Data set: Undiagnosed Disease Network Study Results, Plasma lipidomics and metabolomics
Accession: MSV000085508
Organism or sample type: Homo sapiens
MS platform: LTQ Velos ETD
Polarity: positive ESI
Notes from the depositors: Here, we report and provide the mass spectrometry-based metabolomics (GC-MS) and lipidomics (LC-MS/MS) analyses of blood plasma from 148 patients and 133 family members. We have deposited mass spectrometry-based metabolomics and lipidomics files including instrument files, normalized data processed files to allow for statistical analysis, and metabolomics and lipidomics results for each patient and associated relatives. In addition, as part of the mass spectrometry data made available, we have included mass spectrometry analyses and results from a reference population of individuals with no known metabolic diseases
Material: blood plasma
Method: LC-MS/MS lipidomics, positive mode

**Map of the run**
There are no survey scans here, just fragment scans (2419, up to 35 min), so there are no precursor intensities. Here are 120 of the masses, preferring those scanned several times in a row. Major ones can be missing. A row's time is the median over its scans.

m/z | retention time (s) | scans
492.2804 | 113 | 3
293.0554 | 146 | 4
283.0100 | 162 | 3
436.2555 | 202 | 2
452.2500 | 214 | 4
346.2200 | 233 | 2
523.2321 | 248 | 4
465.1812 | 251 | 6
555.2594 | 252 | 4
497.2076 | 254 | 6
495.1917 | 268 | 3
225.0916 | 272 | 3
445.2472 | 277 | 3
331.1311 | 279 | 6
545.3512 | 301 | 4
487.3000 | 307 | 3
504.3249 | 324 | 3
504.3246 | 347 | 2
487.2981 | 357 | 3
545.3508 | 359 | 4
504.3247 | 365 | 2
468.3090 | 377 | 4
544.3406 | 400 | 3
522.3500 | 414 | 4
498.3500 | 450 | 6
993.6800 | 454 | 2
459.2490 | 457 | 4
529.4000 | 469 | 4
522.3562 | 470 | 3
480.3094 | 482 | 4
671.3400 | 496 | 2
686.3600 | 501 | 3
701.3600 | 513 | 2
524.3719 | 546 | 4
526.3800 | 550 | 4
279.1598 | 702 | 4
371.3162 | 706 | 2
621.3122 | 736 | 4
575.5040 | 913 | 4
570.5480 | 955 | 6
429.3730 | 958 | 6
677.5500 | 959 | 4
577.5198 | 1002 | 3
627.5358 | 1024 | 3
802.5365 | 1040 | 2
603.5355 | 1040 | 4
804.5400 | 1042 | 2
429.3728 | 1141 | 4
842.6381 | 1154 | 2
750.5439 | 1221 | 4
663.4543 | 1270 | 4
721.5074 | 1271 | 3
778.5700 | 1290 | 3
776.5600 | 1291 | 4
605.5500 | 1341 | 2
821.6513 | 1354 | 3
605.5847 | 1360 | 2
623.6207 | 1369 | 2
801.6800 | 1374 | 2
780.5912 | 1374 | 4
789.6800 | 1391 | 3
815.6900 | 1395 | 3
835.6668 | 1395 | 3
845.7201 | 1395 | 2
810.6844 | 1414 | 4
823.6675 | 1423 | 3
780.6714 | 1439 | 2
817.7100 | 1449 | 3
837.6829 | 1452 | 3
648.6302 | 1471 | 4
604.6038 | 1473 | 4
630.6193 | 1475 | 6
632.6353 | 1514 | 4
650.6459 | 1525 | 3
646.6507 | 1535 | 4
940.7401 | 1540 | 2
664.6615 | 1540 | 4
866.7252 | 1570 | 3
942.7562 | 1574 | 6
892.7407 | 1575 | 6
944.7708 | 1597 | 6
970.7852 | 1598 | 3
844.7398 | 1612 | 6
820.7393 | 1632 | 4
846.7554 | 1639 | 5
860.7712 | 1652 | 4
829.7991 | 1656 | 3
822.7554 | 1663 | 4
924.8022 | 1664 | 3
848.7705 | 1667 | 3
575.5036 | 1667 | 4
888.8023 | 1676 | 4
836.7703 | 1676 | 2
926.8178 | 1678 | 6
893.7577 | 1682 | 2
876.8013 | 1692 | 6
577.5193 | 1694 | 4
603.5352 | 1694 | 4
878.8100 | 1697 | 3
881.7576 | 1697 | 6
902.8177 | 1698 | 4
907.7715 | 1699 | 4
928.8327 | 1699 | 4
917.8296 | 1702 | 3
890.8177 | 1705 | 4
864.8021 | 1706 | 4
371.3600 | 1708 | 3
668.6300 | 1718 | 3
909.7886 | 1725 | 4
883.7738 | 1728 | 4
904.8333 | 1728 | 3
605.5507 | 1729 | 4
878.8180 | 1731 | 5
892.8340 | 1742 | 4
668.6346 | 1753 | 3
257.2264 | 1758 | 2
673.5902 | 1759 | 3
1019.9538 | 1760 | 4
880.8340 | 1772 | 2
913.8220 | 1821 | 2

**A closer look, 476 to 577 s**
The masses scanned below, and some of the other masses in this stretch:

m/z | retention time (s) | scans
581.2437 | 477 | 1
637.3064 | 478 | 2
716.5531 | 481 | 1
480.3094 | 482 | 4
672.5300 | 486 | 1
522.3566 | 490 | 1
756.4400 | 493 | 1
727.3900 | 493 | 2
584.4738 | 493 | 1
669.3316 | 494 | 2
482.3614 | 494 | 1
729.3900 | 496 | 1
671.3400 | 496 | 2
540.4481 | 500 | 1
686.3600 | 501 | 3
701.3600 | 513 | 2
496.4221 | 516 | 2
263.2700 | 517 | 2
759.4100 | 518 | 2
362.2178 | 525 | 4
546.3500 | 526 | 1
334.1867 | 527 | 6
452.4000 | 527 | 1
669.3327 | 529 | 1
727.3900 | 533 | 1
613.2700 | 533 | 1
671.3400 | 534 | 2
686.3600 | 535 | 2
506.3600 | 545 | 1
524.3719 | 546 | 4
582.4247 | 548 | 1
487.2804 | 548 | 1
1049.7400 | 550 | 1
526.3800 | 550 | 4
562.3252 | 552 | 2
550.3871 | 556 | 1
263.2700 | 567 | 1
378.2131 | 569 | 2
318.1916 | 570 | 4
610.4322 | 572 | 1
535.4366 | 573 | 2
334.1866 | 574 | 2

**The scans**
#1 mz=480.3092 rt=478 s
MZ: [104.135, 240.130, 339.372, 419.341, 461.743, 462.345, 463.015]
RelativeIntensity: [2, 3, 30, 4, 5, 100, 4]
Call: Best ion formula, uncertain: C23H47NO7P+. This scan alone may not settle the call. Some main peaks are unassigned, so the spectrum may be mixed.

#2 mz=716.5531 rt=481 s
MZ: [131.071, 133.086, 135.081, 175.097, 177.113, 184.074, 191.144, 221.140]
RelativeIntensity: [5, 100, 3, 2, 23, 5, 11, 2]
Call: [M+NH4]+ of C36H74O12; a weak lead is CCCCCCCCCCCCCCOCCOCCOCCOCCOCCOCCOCCOCCOCCOCCOCCO or something close to it. Likely class: Organooxygen compounds.
Peak assignments:
  131.071 C6H11O3+
  133.086 C6H13O3+
  177.113 C8H17O4+
  191.144 C13H19O+

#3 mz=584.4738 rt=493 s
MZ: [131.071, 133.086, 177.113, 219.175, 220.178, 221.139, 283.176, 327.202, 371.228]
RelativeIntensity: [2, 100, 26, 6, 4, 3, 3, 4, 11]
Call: Best ion formula, uncertain: C30H66NO9+. Likely class: Organooxygen compounds.
Chance of each structure for C30H62O9 [M+NH4]+:
  CCCCCCCCCCCCCCOCCOCCOCCOCCOCCOCCOCCOCCO, p=0.47
  something else, p=0.53
Peak assignments:
  133.086 C6H13O3+
  177.113 C8H17O4+
  219.175 C15H23O+
  371.228 C16H35O9+

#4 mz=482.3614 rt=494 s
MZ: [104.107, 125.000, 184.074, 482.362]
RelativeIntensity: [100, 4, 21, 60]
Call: Probably LPC O-16:0, C24H52NO6P, as [M+H]+.
Peak assignments:
  104.107 C5H14NO+
  184.074 C5H15NO4P+
  482.362 C24H53NO6P+ (precursor)

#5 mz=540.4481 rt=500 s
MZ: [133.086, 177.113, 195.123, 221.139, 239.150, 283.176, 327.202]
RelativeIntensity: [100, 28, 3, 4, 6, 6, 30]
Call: [M+NH4]+ of C28H58O8; a weak lead is CCCCCCCCCCCCCCOCCOCCOCCOCCOCCOCCOCCO or something close to it. Likely class: Organooxygen compounds.
Peak assignments:
  239.150 C10H23O6+
  283.176 C12H27O7+
  327.202 C14H31O8+

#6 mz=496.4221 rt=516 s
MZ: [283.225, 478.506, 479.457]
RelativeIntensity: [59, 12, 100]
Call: Best ion formula, uncertain: C26H58NO7+. This scan alone may not settle the call. Some main peaks are unassigned, so the spectrum may be mixed.

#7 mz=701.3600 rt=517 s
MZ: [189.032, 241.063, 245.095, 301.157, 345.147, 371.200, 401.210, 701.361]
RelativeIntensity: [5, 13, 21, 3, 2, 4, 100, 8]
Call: Best ion formula, uncertain: C35H59O10P2+.
Peak assignments:
  189.032 C7H10O4P+
  241.063 C11H14O4P+
  245.095 C11H18O4P+
  401.210 C20H34O6P+
  701.361 C35H59O10P2+ (precursor)

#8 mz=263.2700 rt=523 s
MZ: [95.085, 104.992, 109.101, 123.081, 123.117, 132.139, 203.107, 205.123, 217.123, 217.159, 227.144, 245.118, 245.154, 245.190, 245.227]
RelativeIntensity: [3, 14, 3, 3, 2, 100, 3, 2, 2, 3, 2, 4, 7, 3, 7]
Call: Best ion formula, uncertain: C14H35N2O2+.
Peak assignments:
  132.139 C7H18NO+

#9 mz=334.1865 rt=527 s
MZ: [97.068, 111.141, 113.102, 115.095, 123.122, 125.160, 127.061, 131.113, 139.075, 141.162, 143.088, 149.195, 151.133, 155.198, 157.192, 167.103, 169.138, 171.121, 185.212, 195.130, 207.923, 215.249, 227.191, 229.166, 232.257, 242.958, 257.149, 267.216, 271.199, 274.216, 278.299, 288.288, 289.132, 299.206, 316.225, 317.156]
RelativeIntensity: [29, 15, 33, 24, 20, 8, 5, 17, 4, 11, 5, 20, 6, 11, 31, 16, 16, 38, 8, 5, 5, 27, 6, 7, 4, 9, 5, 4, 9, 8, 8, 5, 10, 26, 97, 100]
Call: The ion is C15H28NO7+. This scan alone may not settle the call. Some main peaks are unassigned, so the spectrum may be mixed.

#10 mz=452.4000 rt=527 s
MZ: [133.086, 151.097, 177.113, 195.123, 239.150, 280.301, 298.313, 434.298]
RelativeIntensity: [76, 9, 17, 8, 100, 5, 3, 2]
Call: Low-mass fragments fit 151.097 C6H15O4+, 133.086 C6H13O3+.

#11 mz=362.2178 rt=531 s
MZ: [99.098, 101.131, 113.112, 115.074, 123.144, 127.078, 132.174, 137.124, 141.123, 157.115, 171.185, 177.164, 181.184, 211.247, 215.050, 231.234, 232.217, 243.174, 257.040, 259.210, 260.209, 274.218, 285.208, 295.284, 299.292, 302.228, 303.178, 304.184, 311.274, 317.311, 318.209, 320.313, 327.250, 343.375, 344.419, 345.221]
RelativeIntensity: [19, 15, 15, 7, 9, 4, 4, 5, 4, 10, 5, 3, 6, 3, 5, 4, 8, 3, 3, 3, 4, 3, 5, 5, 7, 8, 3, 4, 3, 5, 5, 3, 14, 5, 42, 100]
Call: The ion is C17H32NO7+. This scan alone may not settle the call. Some main peaks are unassigned, so the spectrum may be mixed.

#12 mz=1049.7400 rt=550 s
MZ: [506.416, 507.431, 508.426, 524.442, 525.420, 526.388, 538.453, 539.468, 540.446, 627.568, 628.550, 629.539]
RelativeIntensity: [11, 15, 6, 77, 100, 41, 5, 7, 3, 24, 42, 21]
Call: Best ion formula, uncertain: C52H109N2O14P2+. What was isolated is the M+2 isotope of that ion.

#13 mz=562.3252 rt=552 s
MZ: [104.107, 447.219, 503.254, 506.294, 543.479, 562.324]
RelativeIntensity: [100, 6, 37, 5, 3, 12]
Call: Tentatively the lipid LPC 18:0 (C26H54NO7P, [M+K]+).
Peak assignments:
  104.107 C5H14NO+
  503.254 C23H45KO7P+
  562.324 C26H54KNO7P+ (precursor)

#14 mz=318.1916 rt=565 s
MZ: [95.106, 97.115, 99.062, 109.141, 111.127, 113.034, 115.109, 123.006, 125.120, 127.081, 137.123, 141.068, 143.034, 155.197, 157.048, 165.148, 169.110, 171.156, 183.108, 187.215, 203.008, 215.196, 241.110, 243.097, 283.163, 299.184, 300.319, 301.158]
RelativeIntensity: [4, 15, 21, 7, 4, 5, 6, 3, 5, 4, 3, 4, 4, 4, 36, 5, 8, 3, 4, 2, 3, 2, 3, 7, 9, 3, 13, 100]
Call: The ion is C15H28NO6+. This scan alone may not settle the call. Some main peaks are unassigned, so the spectrum may be mixed.

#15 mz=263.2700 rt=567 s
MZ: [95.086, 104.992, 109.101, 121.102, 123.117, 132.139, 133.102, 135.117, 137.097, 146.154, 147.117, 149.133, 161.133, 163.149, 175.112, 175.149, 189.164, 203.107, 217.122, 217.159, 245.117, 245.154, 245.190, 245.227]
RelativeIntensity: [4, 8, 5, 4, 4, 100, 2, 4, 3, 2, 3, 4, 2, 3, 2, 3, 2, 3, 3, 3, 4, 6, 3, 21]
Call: Best ion formula, uncertain: C14H35N2O2+.
Peak assignments:
  95.086 C7H11+
  109.101 C8H13+
  123.117 C9H15+
  132.139 C7H18NO+

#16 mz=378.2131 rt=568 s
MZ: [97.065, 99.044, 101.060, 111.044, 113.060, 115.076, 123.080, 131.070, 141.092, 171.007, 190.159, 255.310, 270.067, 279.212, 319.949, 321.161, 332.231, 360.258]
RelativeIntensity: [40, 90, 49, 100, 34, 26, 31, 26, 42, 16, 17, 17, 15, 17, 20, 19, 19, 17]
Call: Formula candidates: C17H32NO8+, score 0.63. The first would be C17H28O8 as [M+NH4]+. If C17H32NO8+: assigned ions: 190.159 C13H20N+, 141.092 C8H13O2+, 131.070 C6H11O3+, 123.080 C8H11O+, 115.076 C6H11O2+, 113.060 C6H9O2+, 111.044 C6H7O2+, 101.060 C5H9O2+, 99.044 C5H7O2+, 97.065 C6H9O+.

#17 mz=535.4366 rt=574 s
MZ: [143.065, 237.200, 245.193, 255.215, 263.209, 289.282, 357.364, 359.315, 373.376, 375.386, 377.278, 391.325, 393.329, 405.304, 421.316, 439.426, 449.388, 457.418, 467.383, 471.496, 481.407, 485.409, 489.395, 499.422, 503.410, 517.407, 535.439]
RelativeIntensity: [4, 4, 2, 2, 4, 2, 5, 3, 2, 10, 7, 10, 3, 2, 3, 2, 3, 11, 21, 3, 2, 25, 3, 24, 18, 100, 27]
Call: Best ion formula, uncertain: C33H59O5+. Some main peaks are unassigned, so the spectrum may be mixed.

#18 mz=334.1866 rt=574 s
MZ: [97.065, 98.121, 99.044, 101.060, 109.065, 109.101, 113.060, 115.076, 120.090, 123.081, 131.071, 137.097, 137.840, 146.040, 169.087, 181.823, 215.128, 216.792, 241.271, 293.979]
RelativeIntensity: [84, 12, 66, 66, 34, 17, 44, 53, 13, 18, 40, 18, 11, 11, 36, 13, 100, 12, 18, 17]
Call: Best ion formula, uncertain: C15H28NO7+. This spectrum alone may not be enough to confirm it.
Peak assignments:
  97.065 C6H9O+
  99.044 C5H7O2+
  101.060 C5H9O2+
  109.065 C7H9O+
  109.101 C8H13+
  113.060 C6H9O2+
  115.076 C6H11O2+
  123.081 C8H11O+
  131.071 C6H11O3+
  137.097 C9H13O+
  169.087 C9H13O3+
  215.128 C11H19O4+

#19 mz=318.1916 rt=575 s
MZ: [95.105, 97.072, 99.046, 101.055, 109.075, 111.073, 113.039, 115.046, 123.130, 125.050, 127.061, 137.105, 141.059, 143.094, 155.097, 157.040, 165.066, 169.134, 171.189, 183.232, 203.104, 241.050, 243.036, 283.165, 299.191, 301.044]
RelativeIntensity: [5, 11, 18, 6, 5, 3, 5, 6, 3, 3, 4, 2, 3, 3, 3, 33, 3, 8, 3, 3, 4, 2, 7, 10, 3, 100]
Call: Best ion formula, uncertain: C15H28NO6+. This scan alone may not settle the call. Some main peaks are unassigned, so the spectrum may be mixed.

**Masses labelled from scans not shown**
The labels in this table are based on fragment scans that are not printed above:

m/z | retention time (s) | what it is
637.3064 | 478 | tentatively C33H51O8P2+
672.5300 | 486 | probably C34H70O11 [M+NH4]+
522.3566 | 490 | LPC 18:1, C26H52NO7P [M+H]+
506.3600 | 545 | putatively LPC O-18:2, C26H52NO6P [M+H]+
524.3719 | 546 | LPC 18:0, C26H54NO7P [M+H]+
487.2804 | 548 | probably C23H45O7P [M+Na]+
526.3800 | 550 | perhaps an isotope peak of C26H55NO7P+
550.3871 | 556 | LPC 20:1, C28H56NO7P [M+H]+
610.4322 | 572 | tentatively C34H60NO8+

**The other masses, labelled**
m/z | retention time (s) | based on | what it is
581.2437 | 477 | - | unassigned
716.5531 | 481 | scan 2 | tentatively CCCCCCCCCCCCCCOCCOCCOCCOCCOCCOCCOCCOCCOCCOCCOCCO or an isomer, C36H74O12 [M+NH4]+, usually a lab contaminant
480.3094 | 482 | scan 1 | tentatively C23H47NO7P+ (the spectrum may be mixed)
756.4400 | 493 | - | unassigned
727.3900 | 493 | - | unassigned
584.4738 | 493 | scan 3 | tentatively C30H66NO9+
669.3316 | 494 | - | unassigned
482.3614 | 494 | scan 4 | likely LPC O-16:0, C24H52NO6P [M+H]+
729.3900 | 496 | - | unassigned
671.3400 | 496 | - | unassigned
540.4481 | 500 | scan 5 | tentatively CCCCCCCCCCCCCCOCCOCCOCCOCCOCCOCCOCCO or an isomer, C28H58O8 [M+NH4]+, usually a lab contaminant
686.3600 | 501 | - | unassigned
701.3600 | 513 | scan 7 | tentatively C35H59O10P2+
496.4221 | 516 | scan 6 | tentatively C26H58NO7+ (the spectrum may be mixed)
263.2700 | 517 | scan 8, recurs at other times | tentatively C14H35N2O2+ (perhaps background, or a peak's tail)
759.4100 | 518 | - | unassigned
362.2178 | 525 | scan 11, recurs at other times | probably C17H32NO7+ (the spectrum may be mixed) (perhaps background, or a peak's tail)
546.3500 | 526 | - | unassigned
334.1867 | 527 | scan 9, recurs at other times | probably C15H28NO7+ (the spectrum may be mixed) (perhaps background, or a peak's tail)
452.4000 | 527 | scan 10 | unassigned
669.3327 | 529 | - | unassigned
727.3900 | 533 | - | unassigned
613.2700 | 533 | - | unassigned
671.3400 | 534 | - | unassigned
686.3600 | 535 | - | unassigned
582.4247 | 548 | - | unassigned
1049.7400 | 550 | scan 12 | perhaps an isotope peak of C52H109N2O14P2+
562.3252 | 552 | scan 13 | tentatively LPC 18:0, C26H54NO7P [M+K]+
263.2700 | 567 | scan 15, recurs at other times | tentatively C14H35N2O2+ (perhaps background, or a peak's tail)
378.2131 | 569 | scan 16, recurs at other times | unassigned (perhaps background, or a peak's tail)
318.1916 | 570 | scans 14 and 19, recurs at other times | probably C15H28NO6+ (the spectrum may be mixed) (perhaps background, or a peak's tail)
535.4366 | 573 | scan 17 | tentatively C33H59O5+ (the spectrum may be mixed)
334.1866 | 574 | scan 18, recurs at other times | tentatively C15H28NO7+ (perhaps background, or a peak's tail)